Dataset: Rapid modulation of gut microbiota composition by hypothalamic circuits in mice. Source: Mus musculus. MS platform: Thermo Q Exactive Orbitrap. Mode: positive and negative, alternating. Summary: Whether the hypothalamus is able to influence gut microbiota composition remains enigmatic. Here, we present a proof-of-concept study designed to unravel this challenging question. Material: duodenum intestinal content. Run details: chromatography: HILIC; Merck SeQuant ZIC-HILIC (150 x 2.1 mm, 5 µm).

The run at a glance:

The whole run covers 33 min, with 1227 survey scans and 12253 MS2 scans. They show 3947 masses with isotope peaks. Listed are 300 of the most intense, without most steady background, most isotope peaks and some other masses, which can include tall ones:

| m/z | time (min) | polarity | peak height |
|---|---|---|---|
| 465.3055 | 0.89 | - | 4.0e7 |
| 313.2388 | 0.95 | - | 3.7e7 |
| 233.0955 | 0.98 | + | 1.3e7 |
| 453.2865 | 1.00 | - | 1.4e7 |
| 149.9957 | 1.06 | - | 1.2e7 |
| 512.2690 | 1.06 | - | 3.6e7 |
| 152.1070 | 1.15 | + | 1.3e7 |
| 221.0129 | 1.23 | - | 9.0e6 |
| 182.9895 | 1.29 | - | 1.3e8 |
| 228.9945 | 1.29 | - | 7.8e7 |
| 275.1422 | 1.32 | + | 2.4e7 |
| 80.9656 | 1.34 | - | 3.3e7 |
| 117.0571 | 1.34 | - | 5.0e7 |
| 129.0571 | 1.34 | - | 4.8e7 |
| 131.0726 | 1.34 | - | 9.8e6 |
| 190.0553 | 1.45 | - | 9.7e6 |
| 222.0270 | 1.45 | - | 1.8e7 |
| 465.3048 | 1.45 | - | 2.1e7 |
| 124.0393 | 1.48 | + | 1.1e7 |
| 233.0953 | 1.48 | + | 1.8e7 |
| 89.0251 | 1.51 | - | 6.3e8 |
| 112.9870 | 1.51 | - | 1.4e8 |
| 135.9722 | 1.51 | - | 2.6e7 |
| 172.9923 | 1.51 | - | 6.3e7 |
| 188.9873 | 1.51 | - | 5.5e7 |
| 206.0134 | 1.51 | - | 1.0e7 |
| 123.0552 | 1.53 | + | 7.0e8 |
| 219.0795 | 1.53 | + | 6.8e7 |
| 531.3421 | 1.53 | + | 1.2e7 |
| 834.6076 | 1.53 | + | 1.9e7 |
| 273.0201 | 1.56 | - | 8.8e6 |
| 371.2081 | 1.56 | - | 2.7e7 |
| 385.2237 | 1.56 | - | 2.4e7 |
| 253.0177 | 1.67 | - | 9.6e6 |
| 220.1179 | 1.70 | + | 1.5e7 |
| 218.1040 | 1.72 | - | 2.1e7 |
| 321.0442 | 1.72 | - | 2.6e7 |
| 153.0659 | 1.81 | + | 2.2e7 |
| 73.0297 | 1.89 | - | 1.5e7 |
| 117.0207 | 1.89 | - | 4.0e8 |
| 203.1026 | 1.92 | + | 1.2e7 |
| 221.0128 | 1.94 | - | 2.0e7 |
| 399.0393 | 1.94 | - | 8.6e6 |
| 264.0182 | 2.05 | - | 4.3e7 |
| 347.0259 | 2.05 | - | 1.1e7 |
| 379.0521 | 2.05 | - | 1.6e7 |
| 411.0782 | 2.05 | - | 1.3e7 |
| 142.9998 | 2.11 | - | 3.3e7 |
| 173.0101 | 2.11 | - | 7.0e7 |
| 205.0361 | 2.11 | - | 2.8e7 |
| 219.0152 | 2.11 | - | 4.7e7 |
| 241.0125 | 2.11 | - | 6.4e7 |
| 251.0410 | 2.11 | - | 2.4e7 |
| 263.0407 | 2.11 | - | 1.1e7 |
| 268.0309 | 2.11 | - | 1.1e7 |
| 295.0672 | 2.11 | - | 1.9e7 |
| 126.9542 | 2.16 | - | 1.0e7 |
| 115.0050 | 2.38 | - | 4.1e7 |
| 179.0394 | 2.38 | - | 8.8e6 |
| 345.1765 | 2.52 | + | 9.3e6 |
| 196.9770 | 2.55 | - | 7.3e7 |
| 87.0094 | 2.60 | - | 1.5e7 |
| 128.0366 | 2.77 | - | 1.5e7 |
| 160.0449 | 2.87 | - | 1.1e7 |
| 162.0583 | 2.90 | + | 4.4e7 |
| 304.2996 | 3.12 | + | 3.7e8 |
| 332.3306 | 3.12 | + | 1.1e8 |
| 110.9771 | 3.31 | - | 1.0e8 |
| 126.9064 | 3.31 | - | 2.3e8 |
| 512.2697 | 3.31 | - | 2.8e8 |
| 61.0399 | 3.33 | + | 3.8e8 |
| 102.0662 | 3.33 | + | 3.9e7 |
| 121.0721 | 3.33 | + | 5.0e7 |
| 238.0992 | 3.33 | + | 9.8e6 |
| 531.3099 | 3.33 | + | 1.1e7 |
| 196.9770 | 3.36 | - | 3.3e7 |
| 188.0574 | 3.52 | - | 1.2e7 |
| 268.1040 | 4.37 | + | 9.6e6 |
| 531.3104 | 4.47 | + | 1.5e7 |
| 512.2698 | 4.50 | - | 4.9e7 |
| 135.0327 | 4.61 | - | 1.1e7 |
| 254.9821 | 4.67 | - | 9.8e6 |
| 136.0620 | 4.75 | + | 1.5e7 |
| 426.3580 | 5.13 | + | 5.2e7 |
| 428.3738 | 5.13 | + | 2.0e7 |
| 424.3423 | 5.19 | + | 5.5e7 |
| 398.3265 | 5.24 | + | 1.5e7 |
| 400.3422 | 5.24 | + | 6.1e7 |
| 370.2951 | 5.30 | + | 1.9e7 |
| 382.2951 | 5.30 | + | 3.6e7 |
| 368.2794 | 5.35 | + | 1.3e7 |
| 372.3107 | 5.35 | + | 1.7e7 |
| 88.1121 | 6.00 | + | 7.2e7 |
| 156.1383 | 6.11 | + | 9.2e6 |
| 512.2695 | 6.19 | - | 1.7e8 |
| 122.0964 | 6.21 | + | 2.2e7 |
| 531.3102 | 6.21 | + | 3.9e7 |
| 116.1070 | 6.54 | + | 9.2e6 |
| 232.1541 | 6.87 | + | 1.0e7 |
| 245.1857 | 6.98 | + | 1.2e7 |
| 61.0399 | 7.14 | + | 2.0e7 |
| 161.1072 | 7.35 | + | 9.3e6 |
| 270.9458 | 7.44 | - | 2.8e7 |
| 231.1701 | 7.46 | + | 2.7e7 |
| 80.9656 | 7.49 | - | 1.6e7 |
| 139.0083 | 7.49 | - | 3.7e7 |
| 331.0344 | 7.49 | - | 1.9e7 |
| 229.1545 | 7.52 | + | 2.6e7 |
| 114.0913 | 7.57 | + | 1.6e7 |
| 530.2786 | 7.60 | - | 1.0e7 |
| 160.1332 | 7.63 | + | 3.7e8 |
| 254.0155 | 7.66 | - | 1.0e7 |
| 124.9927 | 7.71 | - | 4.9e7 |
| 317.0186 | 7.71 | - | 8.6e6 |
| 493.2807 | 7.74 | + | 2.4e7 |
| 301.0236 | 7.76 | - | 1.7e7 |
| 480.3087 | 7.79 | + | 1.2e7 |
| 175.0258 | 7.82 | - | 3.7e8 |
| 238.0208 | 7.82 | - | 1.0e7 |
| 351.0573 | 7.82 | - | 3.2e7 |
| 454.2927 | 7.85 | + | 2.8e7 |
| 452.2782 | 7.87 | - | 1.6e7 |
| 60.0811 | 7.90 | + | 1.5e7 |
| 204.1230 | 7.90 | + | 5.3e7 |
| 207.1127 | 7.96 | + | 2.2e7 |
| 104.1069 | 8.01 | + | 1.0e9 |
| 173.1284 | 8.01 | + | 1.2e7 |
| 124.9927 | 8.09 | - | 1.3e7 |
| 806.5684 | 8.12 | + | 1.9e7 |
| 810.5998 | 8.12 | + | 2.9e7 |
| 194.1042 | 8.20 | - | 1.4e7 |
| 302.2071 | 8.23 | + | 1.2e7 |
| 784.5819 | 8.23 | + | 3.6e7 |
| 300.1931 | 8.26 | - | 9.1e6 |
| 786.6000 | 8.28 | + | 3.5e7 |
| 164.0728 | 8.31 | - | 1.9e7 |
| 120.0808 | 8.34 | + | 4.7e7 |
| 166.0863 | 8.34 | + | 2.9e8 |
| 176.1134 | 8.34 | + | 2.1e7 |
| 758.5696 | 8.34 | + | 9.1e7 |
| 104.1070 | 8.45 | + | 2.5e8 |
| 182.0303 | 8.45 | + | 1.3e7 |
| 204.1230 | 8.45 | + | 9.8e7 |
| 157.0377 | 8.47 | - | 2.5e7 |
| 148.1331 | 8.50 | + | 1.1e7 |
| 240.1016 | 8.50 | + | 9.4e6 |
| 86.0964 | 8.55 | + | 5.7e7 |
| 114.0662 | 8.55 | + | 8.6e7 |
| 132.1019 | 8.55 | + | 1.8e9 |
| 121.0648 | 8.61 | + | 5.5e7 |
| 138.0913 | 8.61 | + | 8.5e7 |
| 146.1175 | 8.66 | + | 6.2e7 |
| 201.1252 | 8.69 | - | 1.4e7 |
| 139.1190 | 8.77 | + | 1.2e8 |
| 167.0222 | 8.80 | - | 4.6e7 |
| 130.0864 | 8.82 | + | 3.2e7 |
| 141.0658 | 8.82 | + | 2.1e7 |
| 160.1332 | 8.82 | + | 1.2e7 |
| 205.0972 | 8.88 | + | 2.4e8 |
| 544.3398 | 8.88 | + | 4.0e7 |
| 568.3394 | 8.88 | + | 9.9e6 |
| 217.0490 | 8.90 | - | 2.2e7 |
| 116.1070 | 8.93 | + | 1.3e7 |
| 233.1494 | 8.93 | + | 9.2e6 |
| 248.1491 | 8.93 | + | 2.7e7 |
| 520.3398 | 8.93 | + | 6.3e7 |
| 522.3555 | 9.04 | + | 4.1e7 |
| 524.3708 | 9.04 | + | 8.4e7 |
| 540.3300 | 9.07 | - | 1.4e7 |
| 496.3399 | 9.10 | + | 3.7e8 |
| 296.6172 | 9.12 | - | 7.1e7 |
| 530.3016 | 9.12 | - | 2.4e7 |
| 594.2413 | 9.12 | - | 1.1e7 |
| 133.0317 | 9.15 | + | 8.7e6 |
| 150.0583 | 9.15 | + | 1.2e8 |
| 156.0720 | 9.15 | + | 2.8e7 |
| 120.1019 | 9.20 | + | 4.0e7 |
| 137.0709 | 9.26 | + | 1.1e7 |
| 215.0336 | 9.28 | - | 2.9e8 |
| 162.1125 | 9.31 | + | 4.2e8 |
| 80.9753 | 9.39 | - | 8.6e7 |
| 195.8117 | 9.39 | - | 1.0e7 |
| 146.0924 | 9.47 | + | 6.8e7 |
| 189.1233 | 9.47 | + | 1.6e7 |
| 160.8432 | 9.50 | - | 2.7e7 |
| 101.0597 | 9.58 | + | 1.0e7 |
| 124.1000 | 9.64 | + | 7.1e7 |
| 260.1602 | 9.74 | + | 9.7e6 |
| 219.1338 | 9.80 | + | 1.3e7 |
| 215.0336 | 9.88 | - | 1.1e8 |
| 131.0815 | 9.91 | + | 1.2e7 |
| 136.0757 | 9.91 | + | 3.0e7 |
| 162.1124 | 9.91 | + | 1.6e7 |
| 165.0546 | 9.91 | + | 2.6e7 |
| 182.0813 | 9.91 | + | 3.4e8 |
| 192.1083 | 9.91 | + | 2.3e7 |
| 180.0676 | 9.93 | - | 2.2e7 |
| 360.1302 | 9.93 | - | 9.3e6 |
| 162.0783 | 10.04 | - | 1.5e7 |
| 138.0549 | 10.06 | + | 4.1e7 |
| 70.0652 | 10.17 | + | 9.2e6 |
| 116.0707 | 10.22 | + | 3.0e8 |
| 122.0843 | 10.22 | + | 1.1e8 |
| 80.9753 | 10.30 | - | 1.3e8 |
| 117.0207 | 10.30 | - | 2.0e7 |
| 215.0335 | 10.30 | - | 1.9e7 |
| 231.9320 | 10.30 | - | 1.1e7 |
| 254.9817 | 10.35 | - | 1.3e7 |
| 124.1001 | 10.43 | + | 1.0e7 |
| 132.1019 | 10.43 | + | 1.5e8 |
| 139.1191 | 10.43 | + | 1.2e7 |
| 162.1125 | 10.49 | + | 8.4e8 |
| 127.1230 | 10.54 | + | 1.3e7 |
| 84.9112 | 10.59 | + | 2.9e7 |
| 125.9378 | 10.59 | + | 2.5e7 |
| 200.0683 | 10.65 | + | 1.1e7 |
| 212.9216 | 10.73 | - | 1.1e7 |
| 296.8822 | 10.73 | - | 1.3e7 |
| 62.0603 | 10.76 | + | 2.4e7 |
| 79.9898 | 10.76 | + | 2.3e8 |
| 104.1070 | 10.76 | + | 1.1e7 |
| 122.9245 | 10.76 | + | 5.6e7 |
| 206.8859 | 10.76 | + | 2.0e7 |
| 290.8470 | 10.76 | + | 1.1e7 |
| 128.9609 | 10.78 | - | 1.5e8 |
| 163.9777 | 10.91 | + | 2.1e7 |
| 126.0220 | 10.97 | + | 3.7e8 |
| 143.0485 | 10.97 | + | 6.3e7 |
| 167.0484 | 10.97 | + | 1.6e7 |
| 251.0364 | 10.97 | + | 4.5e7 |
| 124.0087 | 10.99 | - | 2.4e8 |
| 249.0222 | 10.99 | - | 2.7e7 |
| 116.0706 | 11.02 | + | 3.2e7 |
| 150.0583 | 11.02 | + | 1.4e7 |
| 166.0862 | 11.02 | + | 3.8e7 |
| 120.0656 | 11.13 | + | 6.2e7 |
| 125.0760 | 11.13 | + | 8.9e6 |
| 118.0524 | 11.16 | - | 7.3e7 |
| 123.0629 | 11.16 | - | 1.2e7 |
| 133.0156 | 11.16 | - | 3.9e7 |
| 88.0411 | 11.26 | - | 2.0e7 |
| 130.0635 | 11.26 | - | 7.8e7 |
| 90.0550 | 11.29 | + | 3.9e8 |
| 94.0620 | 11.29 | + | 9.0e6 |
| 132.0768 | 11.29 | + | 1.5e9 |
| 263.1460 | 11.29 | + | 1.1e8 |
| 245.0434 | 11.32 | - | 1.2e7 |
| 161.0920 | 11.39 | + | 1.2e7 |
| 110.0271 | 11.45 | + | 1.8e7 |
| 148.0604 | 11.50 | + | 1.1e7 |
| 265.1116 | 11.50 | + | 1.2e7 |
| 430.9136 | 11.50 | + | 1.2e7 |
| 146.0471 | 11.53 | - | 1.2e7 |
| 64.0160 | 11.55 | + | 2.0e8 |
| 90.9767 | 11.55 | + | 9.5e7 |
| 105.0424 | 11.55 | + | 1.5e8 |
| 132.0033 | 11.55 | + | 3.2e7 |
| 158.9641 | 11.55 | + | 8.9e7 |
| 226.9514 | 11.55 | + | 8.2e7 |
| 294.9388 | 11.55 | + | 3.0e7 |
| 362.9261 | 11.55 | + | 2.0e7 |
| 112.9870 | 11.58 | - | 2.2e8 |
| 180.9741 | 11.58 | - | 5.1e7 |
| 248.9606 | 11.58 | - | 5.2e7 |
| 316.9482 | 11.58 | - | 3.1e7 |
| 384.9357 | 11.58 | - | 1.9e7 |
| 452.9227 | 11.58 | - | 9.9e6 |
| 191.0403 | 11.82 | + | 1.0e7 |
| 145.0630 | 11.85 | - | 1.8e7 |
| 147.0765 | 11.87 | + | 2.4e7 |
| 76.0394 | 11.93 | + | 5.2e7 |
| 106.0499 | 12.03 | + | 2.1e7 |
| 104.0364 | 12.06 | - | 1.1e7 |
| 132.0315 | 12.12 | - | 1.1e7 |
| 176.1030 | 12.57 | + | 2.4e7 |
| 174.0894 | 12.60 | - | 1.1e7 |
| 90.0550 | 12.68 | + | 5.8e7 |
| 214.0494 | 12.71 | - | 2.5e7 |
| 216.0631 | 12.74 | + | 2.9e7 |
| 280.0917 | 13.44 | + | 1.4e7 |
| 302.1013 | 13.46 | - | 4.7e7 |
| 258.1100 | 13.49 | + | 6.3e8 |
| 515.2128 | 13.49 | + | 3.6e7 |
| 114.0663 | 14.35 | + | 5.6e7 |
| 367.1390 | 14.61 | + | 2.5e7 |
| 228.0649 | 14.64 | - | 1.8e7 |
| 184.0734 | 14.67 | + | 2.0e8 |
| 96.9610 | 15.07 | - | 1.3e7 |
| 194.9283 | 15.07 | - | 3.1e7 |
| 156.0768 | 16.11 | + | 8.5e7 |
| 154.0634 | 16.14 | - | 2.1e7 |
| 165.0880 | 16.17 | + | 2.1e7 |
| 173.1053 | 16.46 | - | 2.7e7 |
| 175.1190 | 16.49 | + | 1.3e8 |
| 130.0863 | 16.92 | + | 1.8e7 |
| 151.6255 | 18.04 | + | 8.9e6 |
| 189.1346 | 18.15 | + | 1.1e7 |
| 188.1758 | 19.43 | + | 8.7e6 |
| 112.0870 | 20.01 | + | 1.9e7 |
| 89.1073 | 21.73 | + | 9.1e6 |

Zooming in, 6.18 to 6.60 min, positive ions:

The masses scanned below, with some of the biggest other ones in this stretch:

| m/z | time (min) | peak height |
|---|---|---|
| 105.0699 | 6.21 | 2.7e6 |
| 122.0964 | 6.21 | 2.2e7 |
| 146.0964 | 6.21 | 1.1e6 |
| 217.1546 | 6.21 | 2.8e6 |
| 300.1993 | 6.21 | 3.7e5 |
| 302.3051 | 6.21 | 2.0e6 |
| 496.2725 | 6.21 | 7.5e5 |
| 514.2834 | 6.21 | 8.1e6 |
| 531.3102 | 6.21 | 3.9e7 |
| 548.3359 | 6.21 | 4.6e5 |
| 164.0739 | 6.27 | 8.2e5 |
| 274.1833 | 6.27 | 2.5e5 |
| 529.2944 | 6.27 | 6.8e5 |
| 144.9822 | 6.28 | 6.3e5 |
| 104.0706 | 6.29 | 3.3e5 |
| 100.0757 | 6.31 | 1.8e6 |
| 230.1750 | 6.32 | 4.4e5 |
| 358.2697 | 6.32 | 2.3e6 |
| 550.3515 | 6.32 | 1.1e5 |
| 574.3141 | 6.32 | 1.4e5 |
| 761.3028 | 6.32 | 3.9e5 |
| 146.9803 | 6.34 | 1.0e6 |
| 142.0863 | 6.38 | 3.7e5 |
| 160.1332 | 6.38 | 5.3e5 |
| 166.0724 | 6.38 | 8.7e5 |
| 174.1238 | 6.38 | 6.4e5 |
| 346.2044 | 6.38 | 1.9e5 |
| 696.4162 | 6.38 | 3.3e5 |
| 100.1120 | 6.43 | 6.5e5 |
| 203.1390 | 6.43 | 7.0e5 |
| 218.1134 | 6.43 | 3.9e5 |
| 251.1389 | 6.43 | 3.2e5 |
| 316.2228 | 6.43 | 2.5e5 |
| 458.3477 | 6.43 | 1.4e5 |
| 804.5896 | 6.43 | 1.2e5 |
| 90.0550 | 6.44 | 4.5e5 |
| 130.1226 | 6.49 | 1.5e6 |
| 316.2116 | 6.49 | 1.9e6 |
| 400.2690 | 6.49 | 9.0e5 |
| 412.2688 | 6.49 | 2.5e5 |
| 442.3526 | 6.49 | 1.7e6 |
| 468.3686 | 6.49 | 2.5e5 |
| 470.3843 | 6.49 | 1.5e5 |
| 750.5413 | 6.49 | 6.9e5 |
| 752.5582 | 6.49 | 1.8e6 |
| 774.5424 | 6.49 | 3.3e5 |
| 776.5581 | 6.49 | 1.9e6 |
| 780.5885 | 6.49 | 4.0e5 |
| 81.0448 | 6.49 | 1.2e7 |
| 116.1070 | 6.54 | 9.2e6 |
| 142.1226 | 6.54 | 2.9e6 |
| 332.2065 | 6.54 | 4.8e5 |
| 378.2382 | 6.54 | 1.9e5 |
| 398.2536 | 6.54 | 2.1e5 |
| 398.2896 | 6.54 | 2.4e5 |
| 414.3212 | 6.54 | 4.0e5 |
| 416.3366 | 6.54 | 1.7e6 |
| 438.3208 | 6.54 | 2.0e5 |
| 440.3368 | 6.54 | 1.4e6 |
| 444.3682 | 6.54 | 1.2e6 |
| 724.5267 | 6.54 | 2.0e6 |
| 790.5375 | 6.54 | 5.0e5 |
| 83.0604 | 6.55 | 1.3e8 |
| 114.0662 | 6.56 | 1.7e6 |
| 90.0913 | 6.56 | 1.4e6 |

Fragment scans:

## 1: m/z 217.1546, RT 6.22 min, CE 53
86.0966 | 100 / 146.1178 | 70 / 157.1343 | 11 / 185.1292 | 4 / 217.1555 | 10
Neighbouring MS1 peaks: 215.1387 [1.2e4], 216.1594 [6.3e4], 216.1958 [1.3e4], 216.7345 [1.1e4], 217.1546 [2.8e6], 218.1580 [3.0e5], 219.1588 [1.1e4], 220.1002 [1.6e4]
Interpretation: Ion C10H21N2O3+, likely [M+H]+ of C10H20N2O3; structure open. Class: Carboxylic acids and derivatives.
Fragment ions: m/z 217.1555 C10H21N2O3+ (precursor); m/z 157.1343 C8H17N2O+; m/z 146.1178 C7H16NO2+; m/z 86.0966 C5H12N+

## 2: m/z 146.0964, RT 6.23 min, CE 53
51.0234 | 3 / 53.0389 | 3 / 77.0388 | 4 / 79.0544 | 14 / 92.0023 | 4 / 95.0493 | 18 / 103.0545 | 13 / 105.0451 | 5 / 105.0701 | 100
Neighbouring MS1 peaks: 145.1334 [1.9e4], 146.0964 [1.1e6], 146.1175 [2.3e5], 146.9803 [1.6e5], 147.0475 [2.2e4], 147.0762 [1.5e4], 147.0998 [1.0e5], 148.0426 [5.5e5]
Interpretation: Ion formula C10H12N+; adduct and structure open.
Fragment ions: m/z 105.0701 C8H9+; m/z 103.0545 C8H7+; m/z 79.0544 C6H7+

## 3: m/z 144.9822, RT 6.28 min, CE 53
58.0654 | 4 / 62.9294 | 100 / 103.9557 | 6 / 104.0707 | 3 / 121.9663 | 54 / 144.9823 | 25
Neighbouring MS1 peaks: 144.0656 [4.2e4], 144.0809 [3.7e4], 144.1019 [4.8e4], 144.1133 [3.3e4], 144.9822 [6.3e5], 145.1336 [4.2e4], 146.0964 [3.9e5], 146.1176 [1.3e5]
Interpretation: Reads as inorganic or metal-containing ion.

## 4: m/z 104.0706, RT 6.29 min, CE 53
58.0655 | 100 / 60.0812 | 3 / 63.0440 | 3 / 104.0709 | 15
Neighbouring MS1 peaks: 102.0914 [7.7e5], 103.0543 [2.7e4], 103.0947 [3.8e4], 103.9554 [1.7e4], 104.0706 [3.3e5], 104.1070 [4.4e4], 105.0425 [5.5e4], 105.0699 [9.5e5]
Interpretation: Ion C4H10NO2+, likely [M+H]+ of C4H9NO2; structure open. Class: Carboxylic acids and derivatives.
Fragment ions: m/z 104.0709 C4H10NO2+ (precursor); m/z 58.0655 C3H8N+
Possible structures for C4H9NO2 [M+H]+ (probability): 0.27 Dimethylglycine, CN(C)CC(=O)O; 0.06 N-Ethylglycine, CCNCC(=O)O; 0.04 2-aminobutyric acid, CCC(N)C(=O)O; 0.63 other

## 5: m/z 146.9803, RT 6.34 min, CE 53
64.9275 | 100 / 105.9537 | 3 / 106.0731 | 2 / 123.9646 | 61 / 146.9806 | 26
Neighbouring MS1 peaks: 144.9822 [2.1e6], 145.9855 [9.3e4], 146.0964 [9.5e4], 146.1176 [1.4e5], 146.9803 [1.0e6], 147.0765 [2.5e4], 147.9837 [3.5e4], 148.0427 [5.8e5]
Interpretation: Reads as inorganic or metal-containing ion.

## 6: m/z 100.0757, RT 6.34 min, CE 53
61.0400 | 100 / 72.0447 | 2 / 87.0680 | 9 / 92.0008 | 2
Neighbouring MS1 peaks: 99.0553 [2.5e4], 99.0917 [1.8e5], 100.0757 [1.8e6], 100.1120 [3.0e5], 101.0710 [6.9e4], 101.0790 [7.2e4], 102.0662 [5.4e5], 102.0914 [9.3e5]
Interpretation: Tentative composition C5H10NO+. Some main peaks are unassigned, so the spectrum may be mixed.

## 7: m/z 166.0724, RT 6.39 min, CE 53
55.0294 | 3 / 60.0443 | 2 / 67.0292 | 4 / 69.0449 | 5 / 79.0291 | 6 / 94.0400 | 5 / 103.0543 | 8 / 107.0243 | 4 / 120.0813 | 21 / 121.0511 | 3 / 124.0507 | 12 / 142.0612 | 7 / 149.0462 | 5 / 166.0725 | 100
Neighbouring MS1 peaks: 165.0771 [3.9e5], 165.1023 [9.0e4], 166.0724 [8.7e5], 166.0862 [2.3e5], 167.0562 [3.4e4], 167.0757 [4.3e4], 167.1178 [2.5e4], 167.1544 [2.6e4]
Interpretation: Ion formula C6H8N5O+; adduct and structure open.
Fragment ions: m/z 166.0725 C6H8N5O+ (precursor); m/z 149.0462 C6H5N4O+; m/z 124.0507 C5H6N3O+; m/z 121.0511 C5H5N4+; m/z 107.0243 C5H3N2O+; m/z 94.0400 C4H4N3+; m/z 79.0291 C4H3N2+; m/z 69.0449 C3H5N2+; m/z 67.0292 C3H3N2+; m/z 60.0443 C2H6NO+; m/z 55.0294 C2H3N2+

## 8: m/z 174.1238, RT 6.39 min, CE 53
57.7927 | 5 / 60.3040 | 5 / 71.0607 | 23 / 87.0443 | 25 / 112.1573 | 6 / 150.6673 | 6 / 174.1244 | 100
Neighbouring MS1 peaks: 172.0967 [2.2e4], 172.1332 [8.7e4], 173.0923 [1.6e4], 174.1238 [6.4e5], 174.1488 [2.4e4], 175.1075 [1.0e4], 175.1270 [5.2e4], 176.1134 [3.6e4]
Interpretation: Ion C7H16N3O2+, likely [M+H]+ of C7H15N3O2; structure open. Class: Carboxylic acids and derivatives.
Fragment ions: m/z 174.1244 C7H16N3O2+ (precursor); m/z 87.0443 C4H7O2+; m/z 71.0607 C3H7N2+

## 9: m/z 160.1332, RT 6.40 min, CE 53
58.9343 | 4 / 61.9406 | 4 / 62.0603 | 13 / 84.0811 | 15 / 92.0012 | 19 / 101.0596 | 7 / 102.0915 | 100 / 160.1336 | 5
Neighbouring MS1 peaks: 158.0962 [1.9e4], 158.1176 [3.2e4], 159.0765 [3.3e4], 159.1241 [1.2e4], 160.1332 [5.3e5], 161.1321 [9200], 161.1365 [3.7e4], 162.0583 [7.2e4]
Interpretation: Ion formula C8H18NO2+; adduct and structure open.
Fragment ions: m/z 160.1336 C8H18NO2+ (precursor); m/z 102.0915 C5H12NO+; m/z 101.0596 C5H9O2+; m/z 84.0811 C5H10N+; m/z 62.0603 C2H8NO+

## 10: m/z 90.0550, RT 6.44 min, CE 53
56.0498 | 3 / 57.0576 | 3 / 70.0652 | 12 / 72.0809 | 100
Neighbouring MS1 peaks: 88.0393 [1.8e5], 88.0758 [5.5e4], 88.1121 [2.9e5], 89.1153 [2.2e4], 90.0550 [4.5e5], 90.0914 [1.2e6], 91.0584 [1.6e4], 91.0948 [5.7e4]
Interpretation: Ion formula C3H8NO2+; adduct and structure open. Some main peaks are unassigned, so the spectrum may be mixed. The spectrum may be mixed.

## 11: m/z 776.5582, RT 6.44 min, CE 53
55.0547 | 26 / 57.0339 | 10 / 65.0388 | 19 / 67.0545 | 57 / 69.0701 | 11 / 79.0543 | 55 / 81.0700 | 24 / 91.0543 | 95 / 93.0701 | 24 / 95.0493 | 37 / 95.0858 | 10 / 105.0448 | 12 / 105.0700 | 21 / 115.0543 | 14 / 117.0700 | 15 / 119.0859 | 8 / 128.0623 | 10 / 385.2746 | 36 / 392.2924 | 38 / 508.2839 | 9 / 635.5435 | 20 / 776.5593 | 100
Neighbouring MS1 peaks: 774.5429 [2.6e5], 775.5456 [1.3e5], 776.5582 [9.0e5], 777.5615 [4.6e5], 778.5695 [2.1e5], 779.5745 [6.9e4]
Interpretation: Tentative composition C45H79NO7P+.
Fragment ions: m/z 776.5593 C45H79NO7P+ (precursor); m/z 508.2839 C27H43NO6P+; m/z 392.2924 C20H43NO4P+; m/z 385.2746 C25H37O3+; m/z 119.0859 C9H11+; m/z 117.0700 C9H9+; m/z 115.0543 C9H7+; m/z 105.0700 C8H9+; m/z 95.0858 C7H11+; m/z 95.0493 C6H7O+; m/z 93.0701 C7H9+; m/z 91.0543 C7H7+; m/z 81.0700 C6H9+; m/z 79.0543 C6H7+; m/z 69.0701 C5H9+; m/z 67.0545 C5H7+; m/z 65.0388 C5H5+; m/z 57.0339 C3H5O+; m/z 55.0547 C4H7+

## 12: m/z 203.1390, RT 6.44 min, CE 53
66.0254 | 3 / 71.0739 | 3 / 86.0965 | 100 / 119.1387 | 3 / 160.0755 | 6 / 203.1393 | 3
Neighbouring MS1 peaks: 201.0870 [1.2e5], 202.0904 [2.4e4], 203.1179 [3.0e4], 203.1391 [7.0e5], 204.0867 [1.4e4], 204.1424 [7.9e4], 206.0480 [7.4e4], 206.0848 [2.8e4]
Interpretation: Ion formula C9H19N2O3+; adduct and structure open. Class: Carboxylic acids and derivatives.
Fragment ions: m/z 203.1393 C9H19N2O3+ (precursor); m/z 86.0965 C5H12N+
Possible structures for C9H18N2O3 [M+H]+ (probability): 0.07 Leu-ala, CC(C)CC(N)C(=O)NC(C)C(=O)O; 0.04 Ala-Leu, CC(C)CC(NC(=O)C(C)N)C(=O)O; 0.03 Ala-Ile, CCC(C)C(NC(=O)C(C)N)C(=O)O; 0.86 other

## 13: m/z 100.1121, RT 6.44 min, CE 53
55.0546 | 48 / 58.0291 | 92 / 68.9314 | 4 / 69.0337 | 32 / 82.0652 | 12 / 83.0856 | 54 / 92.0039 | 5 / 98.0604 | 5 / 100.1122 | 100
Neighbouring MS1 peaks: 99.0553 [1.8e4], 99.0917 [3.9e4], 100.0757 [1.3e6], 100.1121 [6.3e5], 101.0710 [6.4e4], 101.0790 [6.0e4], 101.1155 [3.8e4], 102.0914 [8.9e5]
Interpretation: Level 2: Cyclohexylamine | C6H13N | [M+H]+ | NC1CCCCC1. Compound class: Organic nitrogen compounds > Organonitrogen compounds.
Fragment ions: m/z 100.1122 C6H14N+ (precursor); m/z 83.0856 C6H11+; m/z 55.0546 C4H7+

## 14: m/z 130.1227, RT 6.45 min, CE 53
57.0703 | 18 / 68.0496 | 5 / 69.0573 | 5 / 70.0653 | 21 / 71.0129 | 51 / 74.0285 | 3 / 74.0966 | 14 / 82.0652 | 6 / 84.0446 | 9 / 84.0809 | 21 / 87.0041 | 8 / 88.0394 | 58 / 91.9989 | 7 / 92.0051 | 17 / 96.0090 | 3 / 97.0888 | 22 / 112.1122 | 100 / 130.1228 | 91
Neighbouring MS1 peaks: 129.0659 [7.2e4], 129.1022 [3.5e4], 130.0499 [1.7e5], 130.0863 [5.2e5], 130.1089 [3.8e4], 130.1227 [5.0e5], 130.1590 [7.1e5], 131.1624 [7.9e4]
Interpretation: Ion C7H16NO+, likely [M+H]+ of C7H15NO; structure open.
Fragment ions: m/z 130.1228 C7H16NO+ (precursor); m/z 112.1122 C7H14N+; m/z 84.0809 C5H10N+; m/z 82.0652 C5H8N+; m/z 74.0966 C4H12N+; m/z 70.0653 C4H8N+; m/z 68.0496 C4H6N+; m/z 57.0703 C4H9+

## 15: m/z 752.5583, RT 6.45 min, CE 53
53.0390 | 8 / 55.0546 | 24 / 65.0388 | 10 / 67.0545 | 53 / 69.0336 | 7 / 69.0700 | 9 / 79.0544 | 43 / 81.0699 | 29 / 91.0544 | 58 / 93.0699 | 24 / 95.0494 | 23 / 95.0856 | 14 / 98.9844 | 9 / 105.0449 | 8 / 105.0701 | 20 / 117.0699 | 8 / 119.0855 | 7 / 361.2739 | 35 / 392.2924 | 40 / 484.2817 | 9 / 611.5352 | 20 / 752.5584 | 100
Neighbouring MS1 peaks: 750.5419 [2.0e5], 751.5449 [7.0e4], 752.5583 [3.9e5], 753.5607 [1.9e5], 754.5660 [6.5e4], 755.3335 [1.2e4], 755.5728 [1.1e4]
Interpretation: Ion C43H79NO7P+, likely [M+H]+ of C43H78NO7P; structure open. Class: Glycerophospholipids.
Fragment ions: m/z 752.5584 C43H79NO7P+ (precursor); m/z 484.2817 C25H43NO6P+; m/z 392.2924 C20H43NO4P+; m/z 361.2739 C23H37O3+; m/z 119.0855 C9H11+; m/z 117.0699 C9H9+; m/z 105.0701 C8H9+; m/z 98.9844 H4O4P+; m/z 95.0856 C7H11+; m/z 95.0494 C6H7O+; m/z 93.0699 C7H9+; m/z 91.0544 C7H7+; m/z 81.0699 C6H9+; m/z 79.0544 C6H7+; m/z 69.0700 C5H9+; m/z 69.0336 C4H5O+; m/z 67.0545 C5H7+; m/z 65.0388 C5H5+; m/z 55.0546 C4H7+; m/z 53.0390 C4H5+

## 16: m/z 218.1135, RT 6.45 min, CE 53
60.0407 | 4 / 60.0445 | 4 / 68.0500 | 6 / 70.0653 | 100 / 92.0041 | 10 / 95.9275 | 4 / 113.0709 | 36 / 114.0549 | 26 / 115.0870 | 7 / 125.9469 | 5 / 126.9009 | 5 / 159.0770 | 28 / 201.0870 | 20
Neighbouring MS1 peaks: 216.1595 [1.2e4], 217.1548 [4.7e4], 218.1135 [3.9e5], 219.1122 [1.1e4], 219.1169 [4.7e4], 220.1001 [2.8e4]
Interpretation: [M+H]+ of C8H15N3O4. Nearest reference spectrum Acetylcitrulline, CC(=O)NC(CCCNC(N)=O)C(=O)O; the fit is partial, so an isomer is as likely. Class: Organic acids and derivatives / Carboxylic acids and derivatives.
Fragment ions: m/z 201.0870 C8H13N2O4+; m/z 159.0770 C6H11N2O3+; m/z 115.0870 C5H11N2O+; m/z 114.0549 C5H8NO2+; m/z 113.0709 C5H9N2O+; m/z 70.0653 C4H8N+; m/z 60.0445 C2H6NO+

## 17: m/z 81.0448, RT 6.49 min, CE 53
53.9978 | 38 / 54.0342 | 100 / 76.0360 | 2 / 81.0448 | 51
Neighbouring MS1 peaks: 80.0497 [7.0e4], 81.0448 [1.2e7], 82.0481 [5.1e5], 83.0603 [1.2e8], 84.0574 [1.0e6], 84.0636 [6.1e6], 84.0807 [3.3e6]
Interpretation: Ion C4H5N2+, likely [M+H]+ of C4H4N2; structure open.
Fragment ions: m/z 81.0448 C4H5N2+ (precursor); m/z 54.0342 C3H4N+
Possible structures for C4H4N2 [M+H]+ (probability): 0.29 Pyrimidine, c1cncnc1; 0.07 Pyridazine, c1ccnnc1; 0.07 Pyrazine, c1cnccn1; 0.57 other

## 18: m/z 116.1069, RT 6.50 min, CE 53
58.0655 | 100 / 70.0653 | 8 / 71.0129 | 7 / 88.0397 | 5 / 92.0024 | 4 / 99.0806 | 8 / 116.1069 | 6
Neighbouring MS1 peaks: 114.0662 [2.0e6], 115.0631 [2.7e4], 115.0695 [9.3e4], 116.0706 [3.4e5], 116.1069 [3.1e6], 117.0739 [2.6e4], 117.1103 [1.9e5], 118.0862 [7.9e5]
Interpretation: Ion formula C6H14NO+; adduct and structure open.
Fragment ions: m/z 116.1069 C6H14NO+ (precursor); m/z 99.0806 C6H11O+; m/z 70.0653 C4H8N+; m/z 58.0655 C3H8N+

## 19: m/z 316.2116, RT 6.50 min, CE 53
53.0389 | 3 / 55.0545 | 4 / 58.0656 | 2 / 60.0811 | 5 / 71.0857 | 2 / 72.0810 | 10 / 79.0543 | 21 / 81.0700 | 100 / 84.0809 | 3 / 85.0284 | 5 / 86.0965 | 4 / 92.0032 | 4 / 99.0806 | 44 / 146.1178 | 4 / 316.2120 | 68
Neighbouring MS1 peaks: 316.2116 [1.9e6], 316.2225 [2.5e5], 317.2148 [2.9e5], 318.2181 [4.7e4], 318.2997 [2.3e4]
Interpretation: Ion formula C16H30NO5+; adduct and structure open.
Fragment ions: m/z 316.2120 C16H30NO5+ (precursor); m/z 99.0806 C6H11O+; m/z 86.0965 C5H12N+; m/z 85.0284 C4H5O2+; m/z 81.0700 C6H9+; m/z 79.0543 C6H7+; m/z 72.0810 C4H10N+; m/z 60.0811 C3H10N+; m/z 55.0545 C4H7+

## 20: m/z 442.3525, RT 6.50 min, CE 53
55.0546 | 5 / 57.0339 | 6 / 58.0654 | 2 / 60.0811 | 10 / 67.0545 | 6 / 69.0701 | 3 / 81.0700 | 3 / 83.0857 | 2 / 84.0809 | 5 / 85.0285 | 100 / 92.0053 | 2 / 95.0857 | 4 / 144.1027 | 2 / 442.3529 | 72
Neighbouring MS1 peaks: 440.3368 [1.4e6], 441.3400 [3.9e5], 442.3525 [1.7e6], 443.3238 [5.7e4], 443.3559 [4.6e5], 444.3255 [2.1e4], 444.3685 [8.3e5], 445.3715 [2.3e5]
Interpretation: [M+H]+ of CAR 18:1;O, C25H47NO5 (rule-based lipid annotation).
Fragment ions: m/z 442.3529 C25H48NO5+ (precursor); m/z 85.0285 C4H5O2+; m/z 84.0809 C5H10N+; m/z 67.0545 C5H7+; m/z 60.0811 C3H10N+; m/z 57.0339 C3H5O+; m/z 55.0546 C4H7+

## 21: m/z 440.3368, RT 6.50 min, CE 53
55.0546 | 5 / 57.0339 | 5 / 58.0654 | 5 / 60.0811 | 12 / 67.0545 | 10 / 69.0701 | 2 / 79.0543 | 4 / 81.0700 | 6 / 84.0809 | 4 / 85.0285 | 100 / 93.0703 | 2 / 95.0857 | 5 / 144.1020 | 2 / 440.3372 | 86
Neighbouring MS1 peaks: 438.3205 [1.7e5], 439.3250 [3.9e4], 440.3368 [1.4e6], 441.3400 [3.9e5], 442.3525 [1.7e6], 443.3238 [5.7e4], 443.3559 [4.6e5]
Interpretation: Lipid: CAR 18:2;O (C25H45NO5, [M+H]+).
Fragment ions: m/z 440.3372 C25H46NO5+ (precursor); m/z 95.0857 C7H11+; m/z 85.0285 C4H5O2+; m/z 84.0809 C5H10N+; m/z 81.0700 C6H9+; m/z 79.0543 C6H7+; m/z 67.0545 C5H7+; m/z 60.0811 C3H10N+; m/z 58.0654 C3H8N+; m/z 57.0339 C3H5O+; m/z 55.0546 C4H7+

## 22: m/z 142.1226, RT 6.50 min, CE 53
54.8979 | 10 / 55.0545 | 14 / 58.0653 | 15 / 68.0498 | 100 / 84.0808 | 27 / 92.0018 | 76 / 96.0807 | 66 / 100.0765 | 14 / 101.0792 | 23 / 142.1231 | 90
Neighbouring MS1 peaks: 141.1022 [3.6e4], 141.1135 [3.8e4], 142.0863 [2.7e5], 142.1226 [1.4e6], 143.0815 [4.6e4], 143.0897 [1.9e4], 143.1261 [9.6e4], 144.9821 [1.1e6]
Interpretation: Ion formula C8H16NO+; adduct and structure open.
Fragment ions: m/z 142.1231 C8H16NO+ (precursor); m/z 100.0765 C5H10NO+; m/z 96.0807 C6H10N+; m/z 84.0808 C5H10N+; m/z 68.0498 C4H6N+; m/z 58.0653 C3H8N+; m/z 55.0545 C4H7+

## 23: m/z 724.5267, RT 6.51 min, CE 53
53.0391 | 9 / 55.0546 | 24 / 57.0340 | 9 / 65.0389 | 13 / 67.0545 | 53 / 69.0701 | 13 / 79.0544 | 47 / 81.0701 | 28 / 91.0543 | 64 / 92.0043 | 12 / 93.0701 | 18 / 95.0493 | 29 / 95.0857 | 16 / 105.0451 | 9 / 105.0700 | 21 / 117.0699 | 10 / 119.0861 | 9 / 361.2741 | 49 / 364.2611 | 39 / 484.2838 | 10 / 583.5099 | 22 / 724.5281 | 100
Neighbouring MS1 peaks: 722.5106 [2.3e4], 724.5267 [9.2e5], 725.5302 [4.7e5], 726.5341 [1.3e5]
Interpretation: Ion C41H75NO7P+, likely [M+H]+ of C41H74NO7P; structure open. Class: Glycerophospholipids.
Fragment ions: m/z 724.5281 C41H75NO7P+ (precursor); m/z 583.5099 C39H67O3+; m/z 484.2838 C25H43NO6P+; m/z 364.2611 C18H39NO4P+; m/z 361.2741 C23H37O3+; m/z 119.0861 C9H11+; m/z 117.0699 C9H9+; m/z 105.0700 C8H9+; m/z 95.0857 C7H11+; m/z 95.0493 C6H7O+; m/z 93.0701 C7H9+; m/z 91.0543 C7H7+; m/z 81.0701 C6H9+; m/z 79.0544 C6H7+; m/z 69.0701 C5H9+; m/z 67.0545 C5H7+; m/z 65.0389 C5H5+; m/z 57.0340 C3H5O+; m/z 55.0546 C4H7+; m/z 53.0391 C4H5+

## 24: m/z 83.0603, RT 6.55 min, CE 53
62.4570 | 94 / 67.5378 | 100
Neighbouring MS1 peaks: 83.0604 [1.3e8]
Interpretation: Ion formula C4H7N2+; adduct and structure open. A better scan would help confirm this. Some main peaks are unassigned, so the spectrum may be mixed.

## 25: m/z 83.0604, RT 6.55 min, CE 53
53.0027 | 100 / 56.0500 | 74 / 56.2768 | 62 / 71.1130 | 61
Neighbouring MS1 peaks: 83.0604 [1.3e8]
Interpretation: Ion C4H7N2+, likely [M+H]+ of C4H6N2; structure open. Some main peaks are unassigned, so the spectrum may be mixed.

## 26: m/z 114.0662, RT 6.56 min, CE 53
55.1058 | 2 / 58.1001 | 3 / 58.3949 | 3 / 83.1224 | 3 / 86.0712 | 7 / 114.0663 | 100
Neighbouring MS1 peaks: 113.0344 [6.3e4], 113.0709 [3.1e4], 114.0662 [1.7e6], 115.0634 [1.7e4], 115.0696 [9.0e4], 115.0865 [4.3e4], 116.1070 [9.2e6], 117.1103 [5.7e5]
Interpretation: Ion formula C4H8N3O+; adduct and structure open. A better scan would help confirm this.

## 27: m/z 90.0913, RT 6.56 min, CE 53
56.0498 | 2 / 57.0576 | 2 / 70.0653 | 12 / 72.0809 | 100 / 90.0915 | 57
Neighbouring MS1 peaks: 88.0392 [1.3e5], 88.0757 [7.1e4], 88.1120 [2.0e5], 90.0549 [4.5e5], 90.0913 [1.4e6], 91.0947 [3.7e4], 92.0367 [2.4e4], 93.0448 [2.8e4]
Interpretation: Likely Dimethylethanolamine, CN(C)CCO (C4H11NO, [M+H]+). Class: Organonitrogen compounds.
Fragment ions: m/z 90.0915 C4H12NO+ (precursor); m/z 72.0809 C4H10N+
Possible structures for C4H11NO [M+H]+ (probability): 0.77 Dimethylethanolamine, CN(C)CCO; 0.23 other

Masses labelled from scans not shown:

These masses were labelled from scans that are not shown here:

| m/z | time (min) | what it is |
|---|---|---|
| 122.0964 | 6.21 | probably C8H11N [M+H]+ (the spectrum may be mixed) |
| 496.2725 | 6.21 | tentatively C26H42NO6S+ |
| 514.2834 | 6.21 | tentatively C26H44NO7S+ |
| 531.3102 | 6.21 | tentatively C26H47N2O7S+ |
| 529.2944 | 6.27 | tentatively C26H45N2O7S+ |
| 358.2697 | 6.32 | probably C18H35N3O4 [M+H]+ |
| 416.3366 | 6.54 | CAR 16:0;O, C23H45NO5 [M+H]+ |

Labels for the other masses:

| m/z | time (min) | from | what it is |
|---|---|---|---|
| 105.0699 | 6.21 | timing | probably [M+H-NH3]+ of the molecule that gives 122.0964 (C8H11N) |
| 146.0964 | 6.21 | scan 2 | C10H12N+ |
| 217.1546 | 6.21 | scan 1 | probably C10H20N2O3 [M+H]+ |
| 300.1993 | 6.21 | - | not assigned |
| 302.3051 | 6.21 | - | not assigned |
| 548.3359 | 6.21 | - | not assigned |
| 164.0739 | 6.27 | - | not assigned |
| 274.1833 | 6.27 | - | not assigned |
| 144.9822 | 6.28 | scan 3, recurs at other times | probably an inorganic or metal-containing ion (perhaps background, or a peak's tail) |
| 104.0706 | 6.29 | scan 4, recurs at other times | probably C4H9NO2 [M+H]+ (perhaps background, or a peak's tail) |
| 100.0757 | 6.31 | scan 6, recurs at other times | tentatively C5H10NO+ (the spectrum may be mixed) (perhaps background, or a peak's tail) |
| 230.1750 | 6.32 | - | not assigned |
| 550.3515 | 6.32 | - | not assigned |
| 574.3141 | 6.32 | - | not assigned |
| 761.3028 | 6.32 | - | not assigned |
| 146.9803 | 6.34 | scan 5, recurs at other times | probably an inorganic or metal-containing ion (perhaps background, or a peak's tail) |
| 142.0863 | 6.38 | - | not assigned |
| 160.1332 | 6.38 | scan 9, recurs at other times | C8H18NO2+ (perhaps background, or a peak's tail) |
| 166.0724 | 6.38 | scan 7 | C6H8N5O+ |
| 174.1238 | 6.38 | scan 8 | probably C7H15N3O2 [M+H]+ |
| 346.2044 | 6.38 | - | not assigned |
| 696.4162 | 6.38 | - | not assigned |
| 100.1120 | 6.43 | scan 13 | putatively Cyclohexylamine, C6H13N [M+H]+, usually a lab contaminant |
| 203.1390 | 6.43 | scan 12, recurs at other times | C9H19N2O3+ (perhaps background, or a peak's tail) |
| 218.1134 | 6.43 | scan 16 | tentatively Acetylcitrulline or an isomer, C8H15N3O4 [M+H]+ |
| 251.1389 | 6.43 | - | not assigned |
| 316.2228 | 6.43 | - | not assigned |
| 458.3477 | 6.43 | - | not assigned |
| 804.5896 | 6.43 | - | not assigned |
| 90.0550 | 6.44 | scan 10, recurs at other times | probably C3H8NO2+ (the spectrum may be mixed) (perhaps background, or a peak's tail) |
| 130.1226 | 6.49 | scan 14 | probably C7H15NO [M+H]+ |
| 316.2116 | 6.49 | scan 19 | C16H30NO5+ |
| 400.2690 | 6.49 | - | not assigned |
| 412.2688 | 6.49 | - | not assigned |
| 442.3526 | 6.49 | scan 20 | CAR 18:1;O, C25H47NO5 [M+H]+ |
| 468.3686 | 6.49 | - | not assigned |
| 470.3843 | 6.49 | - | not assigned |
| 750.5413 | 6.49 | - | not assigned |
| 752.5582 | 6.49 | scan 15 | probably C43H78NO7P [M+H]+ |
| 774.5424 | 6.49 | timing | probably [M+Na]+ of the molecule that gives 752.5582 (C43H78NO7P) |
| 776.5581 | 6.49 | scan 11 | tentatively C45H79NO7P+ |
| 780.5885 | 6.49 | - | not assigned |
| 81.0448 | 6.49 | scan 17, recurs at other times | probably C4H4N2 [M+H]+ (perhaps background, or a peak's tail) |
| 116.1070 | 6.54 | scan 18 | C6H14NO+ |
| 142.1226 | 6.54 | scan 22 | C8H16NO+ |
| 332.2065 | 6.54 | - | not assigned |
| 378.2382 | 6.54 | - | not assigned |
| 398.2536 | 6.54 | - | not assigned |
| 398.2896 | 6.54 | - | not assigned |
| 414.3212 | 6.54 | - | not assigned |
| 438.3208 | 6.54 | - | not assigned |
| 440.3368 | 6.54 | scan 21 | CAR 18:2;O, C25H45NO5 [M+H]+ |
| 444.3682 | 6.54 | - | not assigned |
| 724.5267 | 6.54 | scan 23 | probably C41H74NO7P [M+H]+ |
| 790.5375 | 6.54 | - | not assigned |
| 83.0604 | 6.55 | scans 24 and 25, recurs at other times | probably C4H6N2 [M+H]+ (the spectrum may be mixed) (perhaps background, or a peak's tail) |
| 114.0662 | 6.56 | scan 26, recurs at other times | probably C4H8N3O+ (perhaps background, or a peak's tail) |
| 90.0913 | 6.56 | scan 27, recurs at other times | likely Dimethylethanolamine, C4H11NO [M+H]+ (perhaps background, or a peak's tail) |

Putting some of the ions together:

- At 6.21 min, 2 masses probably come from one molecule, C8H11N: 122.0964 [M+H]+ and 105.0699 [M+H-NH3]+.
- At 6.49 min, 2 masses probably come from one molecule, C43H78NO7P: 752.5582 [M+H]+ and 774.5424 [M+Na]+.